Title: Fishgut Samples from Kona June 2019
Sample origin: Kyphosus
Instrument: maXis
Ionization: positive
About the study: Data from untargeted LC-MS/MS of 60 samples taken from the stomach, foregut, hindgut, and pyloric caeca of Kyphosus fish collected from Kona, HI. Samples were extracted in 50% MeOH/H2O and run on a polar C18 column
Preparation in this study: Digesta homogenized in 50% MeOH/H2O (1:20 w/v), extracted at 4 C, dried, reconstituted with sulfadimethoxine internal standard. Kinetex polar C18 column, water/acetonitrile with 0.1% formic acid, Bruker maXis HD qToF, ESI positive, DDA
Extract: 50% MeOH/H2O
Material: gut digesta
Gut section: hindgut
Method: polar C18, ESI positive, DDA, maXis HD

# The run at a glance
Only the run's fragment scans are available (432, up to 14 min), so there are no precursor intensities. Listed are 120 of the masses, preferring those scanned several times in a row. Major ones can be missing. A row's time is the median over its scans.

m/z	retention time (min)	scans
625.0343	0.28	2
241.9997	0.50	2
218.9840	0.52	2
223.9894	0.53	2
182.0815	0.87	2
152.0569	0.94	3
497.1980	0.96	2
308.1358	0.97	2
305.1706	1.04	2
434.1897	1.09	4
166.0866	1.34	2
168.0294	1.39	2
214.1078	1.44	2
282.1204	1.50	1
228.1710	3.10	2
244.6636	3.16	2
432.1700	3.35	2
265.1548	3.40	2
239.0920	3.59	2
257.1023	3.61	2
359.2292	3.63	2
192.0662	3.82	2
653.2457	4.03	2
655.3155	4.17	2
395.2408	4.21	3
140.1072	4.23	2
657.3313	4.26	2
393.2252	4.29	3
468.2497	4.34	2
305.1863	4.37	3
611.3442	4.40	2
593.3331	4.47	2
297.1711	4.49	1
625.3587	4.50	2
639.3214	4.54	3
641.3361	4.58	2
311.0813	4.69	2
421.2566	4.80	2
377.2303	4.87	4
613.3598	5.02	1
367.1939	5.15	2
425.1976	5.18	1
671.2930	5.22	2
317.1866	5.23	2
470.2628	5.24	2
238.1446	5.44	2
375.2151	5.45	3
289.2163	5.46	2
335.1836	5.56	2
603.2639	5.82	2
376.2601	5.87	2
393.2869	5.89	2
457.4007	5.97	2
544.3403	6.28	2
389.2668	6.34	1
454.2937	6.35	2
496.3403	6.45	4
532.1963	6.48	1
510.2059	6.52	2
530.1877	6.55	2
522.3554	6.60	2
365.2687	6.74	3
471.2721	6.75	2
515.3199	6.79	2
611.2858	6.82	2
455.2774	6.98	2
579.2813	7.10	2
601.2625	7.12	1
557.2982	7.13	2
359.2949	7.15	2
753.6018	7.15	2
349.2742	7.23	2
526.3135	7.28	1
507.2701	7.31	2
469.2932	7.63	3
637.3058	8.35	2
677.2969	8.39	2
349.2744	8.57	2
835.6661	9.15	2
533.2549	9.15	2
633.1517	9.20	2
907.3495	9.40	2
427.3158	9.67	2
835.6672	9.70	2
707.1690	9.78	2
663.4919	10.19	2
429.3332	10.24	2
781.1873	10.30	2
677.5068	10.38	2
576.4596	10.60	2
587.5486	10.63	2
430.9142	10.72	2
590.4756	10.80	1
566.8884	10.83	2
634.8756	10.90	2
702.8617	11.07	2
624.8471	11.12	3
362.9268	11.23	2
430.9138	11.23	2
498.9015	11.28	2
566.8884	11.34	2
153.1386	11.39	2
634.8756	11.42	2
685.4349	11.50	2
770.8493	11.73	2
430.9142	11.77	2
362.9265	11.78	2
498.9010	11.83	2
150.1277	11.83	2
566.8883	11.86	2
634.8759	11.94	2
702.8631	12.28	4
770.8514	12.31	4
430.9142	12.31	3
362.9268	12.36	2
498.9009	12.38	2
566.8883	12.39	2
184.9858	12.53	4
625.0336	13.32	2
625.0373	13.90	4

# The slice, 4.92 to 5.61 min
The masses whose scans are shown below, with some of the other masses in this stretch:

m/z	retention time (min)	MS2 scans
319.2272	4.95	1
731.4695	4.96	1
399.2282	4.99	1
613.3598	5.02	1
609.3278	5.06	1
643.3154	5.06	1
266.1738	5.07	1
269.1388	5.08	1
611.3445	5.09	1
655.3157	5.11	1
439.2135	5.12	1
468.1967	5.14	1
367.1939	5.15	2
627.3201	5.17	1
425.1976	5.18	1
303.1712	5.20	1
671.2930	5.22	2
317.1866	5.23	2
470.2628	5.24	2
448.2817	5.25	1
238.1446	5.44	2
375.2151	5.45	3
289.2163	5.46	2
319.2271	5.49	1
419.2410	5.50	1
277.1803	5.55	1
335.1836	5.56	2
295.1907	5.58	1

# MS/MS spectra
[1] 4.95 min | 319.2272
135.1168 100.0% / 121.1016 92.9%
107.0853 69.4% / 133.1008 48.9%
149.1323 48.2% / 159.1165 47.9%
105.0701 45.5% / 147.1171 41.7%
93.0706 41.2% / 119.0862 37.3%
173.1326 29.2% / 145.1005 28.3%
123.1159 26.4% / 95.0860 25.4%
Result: Composition C20H31O3+; not identified further. (p = 1.00).
Peaks: m/z 93.0706 C7H9+; m/z 95.0860 C7H11+; m/z 105.0701 C8H9+; m/z 107.0853 C8H11+; m/z 119.0862 C9H11+; m/z 121.1016 C9H13+ (C11H18O3 lost); m/z 123.1159 C9H15+ (C11H16O3 lost); m/z 133.1008 C10H13+ (C10H18O3 lost); m/z 135.1168 C10H15+ (C10H16O3 lost); m/z 145.1005 C11H13+ (C9H18O3 lost); m/z 147.1171 C11H15+ (C9H16O3 lost); m/z 149.1323 C11H17+ (C9H14O3 lost); m/z 159.1165 C12H15+ (C8H16O3 lost); m/z 173.1326 C13H17+ (C7H14O3 lost)

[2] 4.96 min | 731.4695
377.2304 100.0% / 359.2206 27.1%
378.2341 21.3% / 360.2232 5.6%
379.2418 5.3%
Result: Tentatively dinoprost, CCCCCC(O)C=CC1C(O)CC(O)C1CC=CCCCC(=O)O (C20H34O5, [2M+Na]+). (p = 0.62) Likely class: Fatty Acyls. This ion alone may not settle the call.

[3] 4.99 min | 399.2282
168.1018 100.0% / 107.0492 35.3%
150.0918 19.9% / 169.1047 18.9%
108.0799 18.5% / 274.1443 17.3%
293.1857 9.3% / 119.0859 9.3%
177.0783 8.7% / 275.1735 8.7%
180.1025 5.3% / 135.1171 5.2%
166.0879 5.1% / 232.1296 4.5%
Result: C23H31N2O4+; most likely C23H30N2O4 as [M+H]+. No structure assigned. (p = 0.83).
Peaks: m/z 107.0492 C7H7O+; m/z 108.0799 C7H10N+; m/z 119.0859 C9H11+; m/z 135.1171 C10H15+; m/z 150.0918 C9H12NO+; m/z 168.1018 C9H14NO2+; m/z 180.1025 C10H14NO2+; m/z 274.1443 C16H20NO3+ (C7H11NO lost); m/z 293.1857 C16H25N2O3+ (C7H6O lost)

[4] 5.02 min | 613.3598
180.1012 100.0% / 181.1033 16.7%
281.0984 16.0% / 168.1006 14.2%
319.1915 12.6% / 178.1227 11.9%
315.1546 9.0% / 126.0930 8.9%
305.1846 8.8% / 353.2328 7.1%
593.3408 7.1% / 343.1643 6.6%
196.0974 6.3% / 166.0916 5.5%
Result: Tentative composition C33H49N4O7+. (p = 0.76).
Peaks: m/z 168.1006 C7H12N4O+•; m/z 178.1227 C11H16NO+; m/z 180.1012 C10H14NO2+; m/z 196.0974 C10H14NO3+; m/z 305.1846 C17H25N2O3+; m/z 315.1546 C14H23N2O6+; m/z 343.1643 C19H23N2O4+

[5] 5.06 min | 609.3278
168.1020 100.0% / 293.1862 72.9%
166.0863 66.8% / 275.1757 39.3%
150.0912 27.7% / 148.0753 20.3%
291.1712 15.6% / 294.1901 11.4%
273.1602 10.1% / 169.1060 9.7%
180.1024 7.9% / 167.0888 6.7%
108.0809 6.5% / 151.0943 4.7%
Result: Composition C33H45N4O7+; not identified further. (p = 0.96). Likely class: Tetrapyrroles and derivatives.
Peaks: m/z 108.0809 C7H10N+; m/z 148.0753 C9H10NO+; m/z 150.0912 C9H12NO+; m/z 166.0863 C9H12NO2+; m/z 168.1020 C9H14NO2+; m/z 180.1024 C10H14NO2+; m/z 273.1602 C16H21N2O2+; m/z 275.1757 C16H23N2O2+; m/z 291.1712 C16H23N2O3+; m/z 293.1862 C16H25N2O3+

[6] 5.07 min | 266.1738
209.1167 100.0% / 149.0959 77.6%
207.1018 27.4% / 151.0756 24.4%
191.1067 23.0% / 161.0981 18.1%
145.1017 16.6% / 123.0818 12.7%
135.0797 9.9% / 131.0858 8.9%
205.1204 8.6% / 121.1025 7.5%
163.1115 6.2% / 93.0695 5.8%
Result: Tentative composition C15H24NO3+. This spectrum alone may not be enough to confirm it. (p = 0.71).
Peaks: m/z 93.0695 C7H9+ (C8H15NO3 lost); m/z 131.0858 C10H11+ (C5H13NO3 lost); m/z 135.0797 C9H11O+ (C6H13NO2 lost); m/z 145.1017 C11H13+ (C4H11NO3 lost); m/z 149.0959 C10H13O+ (C5H11NO2 lost); m/z 151.0756 C9H11O2+ (C6H13NO lost); m/z 163.1115 C11H15O+ (C4H9NO2 lost); m/z 191.1067 C12H15O2+ (C3H9NO lost); m/z 207.1018 C12H15O3+ (C3H9N lost); m/z 209.1167 C12H17O3+ (C3H7N lost)

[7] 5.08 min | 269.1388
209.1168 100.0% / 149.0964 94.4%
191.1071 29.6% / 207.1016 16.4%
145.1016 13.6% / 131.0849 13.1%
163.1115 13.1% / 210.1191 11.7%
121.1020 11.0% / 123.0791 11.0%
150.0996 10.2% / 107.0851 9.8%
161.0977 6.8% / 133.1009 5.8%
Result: Composition C14H21O5+; not identified further. (p = 1.00).
Peaks: m/z 107.0851 C8H11+ (C6H10O5 lost); m/z 121.1020 C9H13+ (C5H8O5 lost); m/z 131.0849 C10H11+ (C4H10O5 lost); m/z 133.1009 C10H13+ (C4H8O5 lost); m/z 145.1016 C11H13+ (C3H8O5 lost); m/z 149.0964 C10H13O+ (C4H8O4 lost); m/z 163.1115 C11H15O+ (C3H6O4 lost); m/z 191.1071 C12H15O2+ (C2H6O3 lost); m/z 207.1016 C12H15O3+ (C2H6O2 lost); m/z 209.1168 C12H17O3+ (C2H4O2 lost)

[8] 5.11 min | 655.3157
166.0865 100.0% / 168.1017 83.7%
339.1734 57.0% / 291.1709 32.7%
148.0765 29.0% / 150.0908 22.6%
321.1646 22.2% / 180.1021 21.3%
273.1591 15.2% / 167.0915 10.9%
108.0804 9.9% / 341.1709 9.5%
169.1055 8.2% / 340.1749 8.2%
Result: By mass alone: 108.0804 C7H10N+. Candidate ion formulas, none certain: C40H44N2NaO5+ 0.35. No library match.

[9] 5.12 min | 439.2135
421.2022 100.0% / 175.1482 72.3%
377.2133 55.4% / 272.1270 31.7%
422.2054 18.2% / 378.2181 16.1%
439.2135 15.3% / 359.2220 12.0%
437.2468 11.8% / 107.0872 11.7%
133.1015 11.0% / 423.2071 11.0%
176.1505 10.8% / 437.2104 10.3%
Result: Losses from the precursor: H2O to 421.2022. By mass alone: 133.1015 C10H13+. Candidate ion formulas, none certain: C24H28FN4O3+ 0.22. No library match.

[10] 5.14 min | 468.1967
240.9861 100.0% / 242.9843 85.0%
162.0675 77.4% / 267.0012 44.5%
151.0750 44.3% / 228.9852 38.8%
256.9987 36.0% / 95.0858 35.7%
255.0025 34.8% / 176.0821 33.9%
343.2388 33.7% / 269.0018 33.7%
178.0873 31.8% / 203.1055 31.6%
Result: By mass alone: 95.0858 C7H11+. No confident formula. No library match.

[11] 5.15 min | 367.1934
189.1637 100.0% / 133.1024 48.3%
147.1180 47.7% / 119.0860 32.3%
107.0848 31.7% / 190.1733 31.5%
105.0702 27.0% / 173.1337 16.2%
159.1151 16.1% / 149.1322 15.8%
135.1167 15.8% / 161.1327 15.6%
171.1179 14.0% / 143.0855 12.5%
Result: By mass alone: 161.1327 C12H17+, 149.1322 C11H17+, 143.0855 C11H11+, 135.1167 C10H15+, 119.0860 C9H11+, 107.0848 C8H11+, 105.0702 C8H9+. No confident formula. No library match.

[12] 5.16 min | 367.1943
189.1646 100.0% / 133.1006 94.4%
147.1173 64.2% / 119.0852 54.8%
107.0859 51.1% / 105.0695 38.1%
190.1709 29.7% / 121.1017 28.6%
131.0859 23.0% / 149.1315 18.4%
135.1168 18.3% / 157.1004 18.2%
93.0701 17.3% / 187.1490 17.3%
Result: Candidate ion formulas, none certain: C20H31O4S+ 0.87; C23H28ClN2+ 0.09. The first would be C20H30O4S as [M+H]+. If C20H31O4S+: fragment formulas: 189.1646 C14H21+, 187.1490 C14H19+, 157.1004 C12H13+, 147.1173 C11H15+, 135.1168 C10H15+, 133.1006 C10H13+, 131.0859 C10H11+, 121.1017 C9H13+, 119.0852 C9H11+, 107.0859 C8H11+, 105.0695 C8H9+, 93.0701 C7H9+. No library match.

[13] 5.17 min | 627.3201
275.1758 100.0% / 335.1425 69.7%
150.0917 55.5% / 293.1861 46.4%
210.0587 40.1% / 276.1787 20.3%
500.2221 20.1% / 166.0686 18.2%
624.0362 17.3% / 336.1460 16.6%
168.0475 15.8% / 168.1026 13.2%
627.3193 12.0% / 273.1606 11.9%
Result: C33H47N4O6S+; most likely C33H46N4O6S as [M+H]+. No structure assigned. (p = 0.77).
Peaks: m/z 150.0917 C9H12NO+; m/z 166.0686 C9H12NS+; m/z 168.0475 C8H10NOS+; m/z 168.1026 C9H14NO2+; m/z 210.0587 C10H12NO2S+; m/z 273.1606 C16H21N2O2+; m/z 275.1758 C16H23N2O2+; m/z 293.1861 C16H25N2O3+; m/z 500.2221 C26H34N3O5S+ (C7H13NO lost)

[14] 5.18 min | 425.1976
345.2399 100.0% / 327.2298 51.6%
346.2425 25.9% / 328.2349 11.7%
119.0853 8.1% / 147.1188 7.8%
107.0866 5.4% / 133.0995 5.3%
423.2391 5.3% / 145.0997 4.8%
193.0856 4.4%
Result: Tentative composition C20H34NaO6S+. (p = 0.88).
Peaks: m/z 119.0853 C9H11+; m/z 193.0856 C11H13O3+; m/z 327.2298 C20H32NaO2+ (H2O4S lost); m/z 345.2399 C20H34NaO3+ (SO3 lost)

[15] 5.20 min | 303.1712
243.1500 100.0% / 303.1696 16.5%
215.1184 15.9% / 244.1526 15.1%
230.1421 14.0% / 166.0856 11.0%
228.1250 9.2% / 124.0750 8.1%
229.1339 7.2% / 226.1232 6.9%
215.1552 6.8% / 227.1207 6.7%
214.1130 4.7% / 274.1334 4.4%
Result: Tentatively CCC1=C(C)C(=O)NC1=Cc1[nH]c(C)c(CCC(=O)O)c1C or a related isomer (C17H22N2O3, [M+H]+). (p = 0.51).
Candidates for C17H22N2O3 [M+H]+, with the chance of each: 20% CCC1=C(C)C(=O)NC1=Cc1[nH]c(C)c(CCC(=O)O)c1C; 4% CCC1=C(CC)C(=Cc2[nH]cc(CCC(=O)O)c2C)NC1=O; 3% CCC1=C(C)C(=O)NC1=Cc1cc(C)c(CCCC(=O)O)[nH]1; 73% none of these
Peaks: m/z 124.0750 C7H10NO+ (C10H13NO2 lost); m/z 166.0856 C9H12NO2+ (C8H11NO lost); m/z 215.1184 C13H15N2O+ (C4H8O2 lost); m/z 215.1552 C14H19N2+ (C3H4O3 lost); m/z 226.1232 C15H16NO+ (C2H7NO2 lost); m/z 229.1339 C14H17N2O+ (C3H6O2 lost); m/z 230.1421 C14H18N2O+•; m/z 243.1500 C15H19N2O+ (C2H4O2 lost); m/z 303.1696 precursor

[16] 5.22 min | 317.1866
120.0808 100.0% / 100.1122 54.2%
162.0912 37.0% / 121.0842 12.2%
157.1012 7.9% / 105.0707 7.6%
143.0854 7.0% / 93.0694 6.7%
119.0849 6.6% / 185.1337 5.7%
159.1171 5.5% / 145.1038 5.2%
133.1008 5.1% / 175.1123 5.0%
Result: Tentative composition C18H25N2O3+. (p = 0.59).
Peaks: m/z 93.0694 C7H9+; m/z 100.1122 C6H14N+; m/z 105.0707 C8H9+; m/z 119.0849 C9H11+ (C9H14N2O3 lost); m/z 120.0808 C8H10N+ (C10H15NO3 lost); m/z 133.1008 C10H13+ (C8H12N2O3 lost); m/z 143.0854 C11H11+ (C7H14N2O3 lost); m/z 157.1012 C12H13+ (C6H12N2O3 lost); m/z 159.1171 C12H15+ (C6H10N2O3 lost); m/z 162.0912 C10H12NO+ (C8H13NO2 lost); m/z 175.1123 C12H15O+ (C6H10N2O2 lost)

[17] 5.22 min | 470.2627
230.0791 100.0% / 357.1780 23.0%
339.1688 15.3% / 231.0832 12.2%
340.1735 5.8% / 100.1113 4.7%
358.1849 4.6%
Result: C24H37N3NaO5+; most likely C24H37N3O5 as [M+Na]+. No structure assigned. (p = 0.91). Likely class: Carboxylic acids and derivatives.
Peaks: m/z 100.1113 C6H14N+; m/z 230.0791 C11H13NNaO3+; m/z 339.1688 C18H24N2NaO3+ (C6H13NO2 lost); m/z 357.1780 C18H26N2NaO4+ (C6H11NO lost)

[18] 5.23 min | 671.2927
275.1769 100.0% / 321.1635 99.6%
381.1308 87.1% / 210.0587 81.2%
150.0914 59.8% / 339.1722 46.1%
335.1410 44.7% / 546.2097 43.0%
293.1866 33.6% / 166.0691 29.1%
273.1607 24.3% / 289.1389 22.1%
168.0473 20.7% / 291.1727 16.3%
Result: By mass alone: 150.0914 C9H12NO+. No confident formula. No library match.

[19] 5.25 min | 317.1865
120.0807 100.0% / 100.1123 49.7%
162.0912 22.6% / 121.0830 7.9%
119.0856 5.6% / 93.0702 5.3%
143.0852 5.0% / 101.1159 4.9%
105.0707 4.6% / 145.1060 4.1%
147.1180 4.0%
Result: Tentative composition C18H25N2O3+. (p = 0.59).
Peaks: m/z 93.0702 C7H9+; m/z 100.1123 C6H14N+; m/z 105.0707 C8H9+; m/z 119.0856 C9H11+ (C9H14N2O3 lost); m/z 120.0807 C8H10N+ (C10H15NO3 lost); m/z 143.0852 C11H11+ (C7H14N2O3 lost); m/z 162.0912 C10H12NO+ (C8H13NO2 lost)

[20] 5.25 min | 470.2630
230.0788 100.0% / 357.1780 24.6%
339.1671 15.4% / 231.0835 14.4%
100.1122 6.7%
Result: C24H37N3NaO5+; most likely C24H37N3O5 as [M+Na]+. No structure assigned. (p = 0.91).
Peaks: m/z 100.1122 C6H14N+; m/z 230.0788 C11H13NNaO3+; m/z 339.1671 C18H24N2NaO3+ (C6H13NO2 lost); m/z 357.1780 C18H26N2NaO4+ (C6H11NO lost)

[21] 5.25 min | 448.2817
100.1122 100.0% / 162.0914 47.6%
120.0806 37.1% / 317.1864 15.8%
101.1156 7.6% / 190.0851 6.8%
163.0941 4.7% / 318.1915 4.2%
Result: Elutes with scan 17, and together they fit one molecule, C24H37N3O5, as [M+Na]+ there and [M+H]+ here. The ion is then C24H38N3O5+.
Peaks: m/z 100.1122 C6H14N+; m/z 120.0806 C8H10N+; m/z 162.0914 C10H12NO+; m/z 317.1864 C18H25N2O3+ (C6H13NO2 lost)

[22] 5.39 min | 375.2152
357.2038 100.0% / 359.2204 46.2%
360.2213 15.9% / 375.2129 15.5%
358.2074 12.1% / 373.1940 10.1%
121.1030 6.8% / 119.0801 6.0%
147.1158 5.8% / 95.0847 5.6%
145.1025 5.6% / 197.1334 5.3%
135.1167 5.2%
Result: C20H32NaO5+; most likely C20H32O5 as [M+Na]+. No structure assigned. (p = 0.98).
Candidates for C20H32O5 [M+Na]+, with the chance of each: 33% Prostaglandin E2, CCCCCC(O)C=CC1C(O)CC(=O)C1CC=CCCCC(=O)O; 18% PGI2, CCCCCC(O)C=CC1C(O)CC2OC(=CCCCC(=O)O)CC21; 16% CC1(CC(=O)O)CCC2(O1)C(CO)=CCC1C(C)(C)C(O)CCC12C; 9% CC(C)C1C=C2C(O)CC3C(C)(C(=O)O)CCCC3(C)C2(O)C(O)C1; 4% Prostaglandin H2, CCCCCC(O)C=CC1C2CC(OO2)C1CC=CCCCC(=O)O; 20% none of these
Peaks: m/z 95.0847 C7H11+; m/z 135.1167 C10H15+; m/z 197.1334 C15H17+; m/z 357.2038 C20H30NaO4+ (H2O lost); m/z 375.2129 precursor

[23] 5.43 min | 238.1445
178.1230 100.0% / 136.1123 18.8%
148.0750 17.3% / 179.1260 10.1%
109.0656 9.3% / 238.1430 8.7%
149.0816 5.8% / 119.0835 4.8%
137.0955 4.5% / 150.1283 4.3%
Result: C13H20NO3+; most likely C13H19NO3 as [M+H]+. No structure assigned. (p = 0.86).
Peaks: m/z 109.0656 C7H9O+ (C6H11NO2 lost); m/z 136.1123 C9H14N+ (C4H6O3 lost); m/z 137.0955 C9H13O+ (C4H7NO2 lost); m/z 148.0750 C9H10NO+ (C4H10O2 lost); m/z 150.1283 C10H16N+ (C3H4O3 lost); m/z 178.1230 C11H16NO+ (C2H4O2 lost); m/z 238.1430 precursor

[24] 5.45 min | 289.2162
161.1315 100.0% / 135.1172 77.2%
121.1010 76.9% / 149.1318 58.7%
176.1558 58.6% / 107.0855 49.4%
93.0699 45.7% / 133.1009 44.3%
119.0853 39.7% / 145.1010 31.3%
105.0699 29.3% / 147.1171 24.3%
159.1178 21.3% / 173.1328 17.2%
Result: Composition C19H29O2+; not identified further. (p = 0.99).
Peaks: m/z 93.0699 C7H9+ (C12H20O2 lost); m/z 105.0699 C8H9+ (C11H20O2 lost); m/z 107.0855 C8H11+ (C11H18O2 lost); m/z 119.0853 C9H11+ (C10H18O2 lost); m/z 121.1010 C9H13+ (C10H16O2 lost); m/z 133.1009 C10H13+ (C9H16O2 lost); m/z 135.1172 C10H15+ (C9H14O2 lost); m/z 145.1010 C11H13+ (C8H16O2 lost); m/z 147.1171 C11H15+ (C8H14O2 lost); m/z 149.1318 C11H17+ (C8H12O2 lost); m/z 159.1178 C12H15+ (C7H14O2 lost); m/z 173.1328 C13H17+ (C6H12O2 lost); m/z 176.1558 C13H20+•

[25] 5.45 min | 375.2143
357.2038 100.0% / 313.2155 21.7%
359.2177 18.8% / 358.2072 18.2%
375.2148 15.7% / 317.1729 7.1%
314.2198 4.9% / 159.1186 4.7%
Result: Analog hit: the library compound | CC(CCC(=O)O)C1CCC2(O)C3C(O)CC4CC(O)CCC4(C)C3CCC12C | [M+Na]+ | delta -56.0626 | -C4H8. So [M+Na]+ of C20H32O5. The scaffold is a hypothesis.
Peaks: m/z 313.2155 C19H30NaO2+ (CH2O3 lost); m/z 357.2038 C20H30NaO4+ (H2O lost); m/z 375.2148 precursor

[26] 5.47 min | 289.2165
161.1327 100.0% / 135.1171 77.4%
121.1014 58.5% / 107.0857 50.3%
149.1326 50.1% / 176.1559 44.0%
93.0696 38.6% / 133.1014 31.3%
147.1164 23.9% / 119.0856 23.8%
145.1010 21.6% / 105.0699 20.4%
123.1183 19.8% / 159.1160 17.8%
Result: Composition C19H29O2+; not identified further. (p = 0.99).
Peaks: m/z 93.0696 C7H9+ (C12H20O2 lost); m/z 105.0699 C8H9+ (C11H20O2 lost); m/z 107.0857 C8H11+ (C11H18O2 lost); m/z 119.0856 C9H11+ (C10H18O2 lost); m/z 121.1014 C9H13+ (C10H16O2 lost); m/z 133.1014 C10H13+ (C9H16O2 lost); m/z 135.1171 C10H15+ (C9H14O2 lost); m/z 145.1010 C11H13+ (C8H16O2 lost); m/z 147.1164 C11H15+ (C8H14O2 lost); m/z 149.1326 C11H17+ (C8H12O2 lost); m/z 159.1160 C12H15+ (C7H14O2 lost); m/z 161.1327 C12H17+ (C7H12O2 lost); m/z 176.1559 C13H20+•

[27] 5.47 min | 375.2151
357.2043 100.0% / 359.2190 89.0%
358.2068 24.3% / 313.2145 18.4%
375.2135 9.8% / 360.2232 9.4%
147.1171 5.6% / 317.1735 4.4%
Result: C20H32NaO5+; most likely C20H32O5 as [M+Na]+. No structure assigned. (p = 0.98).
Candidates for C20H32O5 [M+Na]+, with the chance of each: 33% Prostaglandin E2, CCCCCC(O)C=CC1C(O)CC(=O)C1CC=CCCCC(=O)O; 18% PGI2, CCCCCC(O)C=CC1C(O)CC2OC(=CCCCC(=O)O)CC21; 16% CC1(CC(=O)O)CCC2(O1)C(CO)=CCC1C(C)(C)C(O)CCC12C; 9% CC(C)C1C=C2C(O)CC3C(C)(C(=O)O)CCCC3(C)C2(O)C(O)C1; 4% Prostaglandin H2, CCCCCC(O)C=CC1C2CC(OO2)C1CC=CCCCC(=O)O; 20% none of these
Peaks: m/z 147.1171 C11H15+; m/z 313.2145 C19H30NaO2+ (CH2O3 lost); m/z 357.2043 C20H30NaO4+ (H2O lost); m/z 375.2135 precursor

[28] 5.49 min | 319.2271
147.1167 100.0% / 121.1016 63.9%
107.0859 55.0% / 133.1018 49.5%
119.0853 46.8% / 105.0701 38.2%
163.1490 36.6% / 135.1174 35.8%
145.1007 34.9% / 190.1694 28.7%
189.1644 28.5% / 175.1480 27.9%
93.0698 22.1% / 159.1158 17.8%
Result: C20H31O3+; most likely C20H30O3 as [M+H]+. No structure assigned. (p = 0.82).
Candidates for C20H30O3 [M+H]+, with the chance of each: 10% CC1=CC(=O)C(=O)C(C)CC(CO)C(C)CC2C=C(C)C2CC1; 90% none of these
Peaks: m/z 93.0698 C7H9+; m/z 105.0701 C8H9+; m/z 107.0859 C8H11+; m/z 119.0853 C9H11+; m/z 121.1016 C9H13+ (C11H18O3 lost); m/z 133.1018 C10H13+ (C10H18O3 lost); m/z 135.1174 C10H15+ (C10H16O3 lost); m/z 145.1007 C11H13+ (C9H18O3 lost); m/z 147.1167 C11H15+ (C9H16O3 lost); m/z 163.1490 C12H19+ (C8H12O3 lost); m/z 175.1480 C13H19+ (C7H12O3 lost); m/z 189.1644 C14H21+ (C6H10O3 lost)

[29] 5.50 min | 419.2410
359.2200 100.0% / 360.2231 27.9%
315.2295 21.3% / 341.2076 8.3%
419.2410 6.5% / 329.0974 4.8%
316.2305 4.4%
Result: C22H36NaO6+; most likely C22H36O6 as [M+Na]+. No structure assigned. (p = 0.97). Likely class: Prenol lipids.
Peaks: m/z 315.2295 C19H32NaO2+ (C3H4O4 lost); m/z 341.2076 C20H30NaO3+ (C2H6O3 lost); m/z 359.2200 C20H32NaO4+ (C2H4O2 lost); m/z 419.2410 precursor

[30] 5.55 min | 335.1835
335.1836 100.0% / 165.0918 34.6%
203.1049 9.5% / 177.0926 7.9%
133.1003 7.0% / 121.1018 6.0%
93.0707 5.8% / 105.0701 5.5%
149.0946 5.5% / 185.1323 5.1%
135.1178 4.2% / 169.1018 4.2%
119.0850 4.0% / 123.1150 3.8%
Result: Tentative composition C17H28NaO5+. (p = 0.71).
Candidates for C17H28O5 [M+Na]+, with the chance of each: 23% Arteether, CCOC1OC2OC3(C)CCC4C(C)CCC(C1C)C24OO3; 77% none of these
Peaks: m/z 93.0707 C7H9+; m/z 105.0701 C8H9+; m/z 119.0850 C9H11+; m/z 121.1018 C9H13+; m/z 133.1003 C10H13+; m/z 135.1178 C10H15+; m/z 149.0946 C8H14NaO+ (C9H14O4 lost); m/z 165.0918 C10H13O2+ (C7H15NaO3 lost); m/z 169.1018 C13H13+; m/z 185.1323 C14H17+; m/z 203.1049 C11H16NaO2+ (C6H12O3 lost); m/z 335.1836 precursor

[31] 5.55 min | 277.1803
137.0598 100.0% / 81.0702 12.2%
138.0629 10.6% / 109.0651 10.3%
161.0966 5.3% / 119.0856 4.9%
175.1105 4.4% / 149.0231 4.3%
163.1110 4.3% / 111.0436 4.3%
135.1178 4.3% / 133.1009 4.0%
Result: Composition C17H25O3+; not identified further. (p = 1.00).
Peaks: m/z 81.0702 C6H9+ (C11H16O3 lost); m/z 109.0651 C7H9O+ (C10H16O2 lost); m/z 111.0436 C6H7O2+ (C11H18O lost); m/z 119.0856 C9H11+ (C8H14O3 lost); m/z 133.1009 C10H13+ (C7H12O3 lost); m/z 135.1178 C10H15+ (C7H10O3 lost); m/z 137.0598 C8H9O2+ (C9H16O lost); m/z 149.0231 C8H5O3+ (C9H20 lost); m/z 161.0966 C11H13O+ (C6H12O2 lost); m/z 163.1110 C11H15O+ (C6H10O2 lost)

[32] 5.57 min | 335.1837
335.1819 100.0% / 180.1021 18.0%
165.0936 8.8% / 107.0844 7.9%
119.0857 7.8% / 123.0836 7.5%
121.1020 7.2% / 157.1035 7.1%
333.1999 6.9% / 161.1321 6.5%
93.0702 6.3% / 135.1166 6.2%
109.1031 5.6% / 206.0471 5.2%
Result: Tentative composition C17H28NaO5+.

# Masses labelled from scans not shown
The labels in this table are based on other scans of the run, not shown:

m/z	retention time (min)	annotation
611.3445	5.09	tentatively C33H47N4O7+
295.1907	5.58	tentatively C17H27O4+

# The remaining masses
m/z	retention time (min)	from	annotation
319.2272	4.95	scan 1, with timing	probably [M+H-2H2O]+ of the molecule that gives 731.4695 (tentatively dinoprost)
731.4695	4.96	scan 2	tentatively dinoprost, C20H34O5 [2M+Na]+
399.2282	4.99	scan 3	probably C23H30N2O4 [M+H]+
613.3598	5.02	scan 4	tentatively C33H49N4O7+
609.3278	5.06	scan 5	C33H45N4O7+
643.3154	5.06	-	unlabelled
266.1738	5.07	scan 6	tentatively C15H24NO3+
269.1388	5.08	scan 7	C14H21O5+
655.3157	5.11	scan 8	unlabelled
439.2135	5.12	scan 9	unlabelled
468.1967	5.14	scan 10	unlabelled
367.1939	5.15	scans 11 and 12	unlabelled
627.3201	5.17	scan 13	probably C33H46N4O6S [M+H]+
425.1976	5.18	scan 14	tentatively C20H34NaO6S+
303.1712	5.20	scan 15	tentatively CCC1=C(C)C(=O)NC1=Cc1[nH]c(C)c(CCC(=O)O)c1C or an isomer, C17H22N2O3 [M+H]+
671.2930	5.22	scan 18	unlabelled
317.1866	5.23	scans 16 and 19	tentatively C18H25N2O3+
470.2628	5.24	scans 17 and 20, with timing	probably [M+Na]+ of the molecule that gives 448.2817 (C24H37N3O5)
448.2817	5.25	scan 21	probably C24H37N3O5 [M+H]+
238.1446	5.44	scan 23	probably C13H19NO3 [M+H]+
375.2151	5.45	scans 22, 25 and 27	probably C20H32O5 [M+Na]+
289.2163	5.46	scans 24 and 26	C19H29O2+
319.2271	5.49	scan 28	probably C20H30O3 [M+H]+
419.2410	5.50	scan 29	probably C22H36O6 [M+Na]+
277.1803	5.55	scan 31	C17H25O3+
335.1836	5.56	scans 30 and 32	tentatively C17H28NaO5+

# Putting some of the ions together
- At 4.96 min, 2 masses probably come from one molecule, tentatively dinoprost (C20H34O5): 731.4695 [2M+Na]+ and 319.2272 [M+H-2H2O]+.
- At 5.25 min, 2 masses probably come from one molecule, C24H37N3O5: 448.2817 [M+H]+ and 470.2628 [M+Na]+.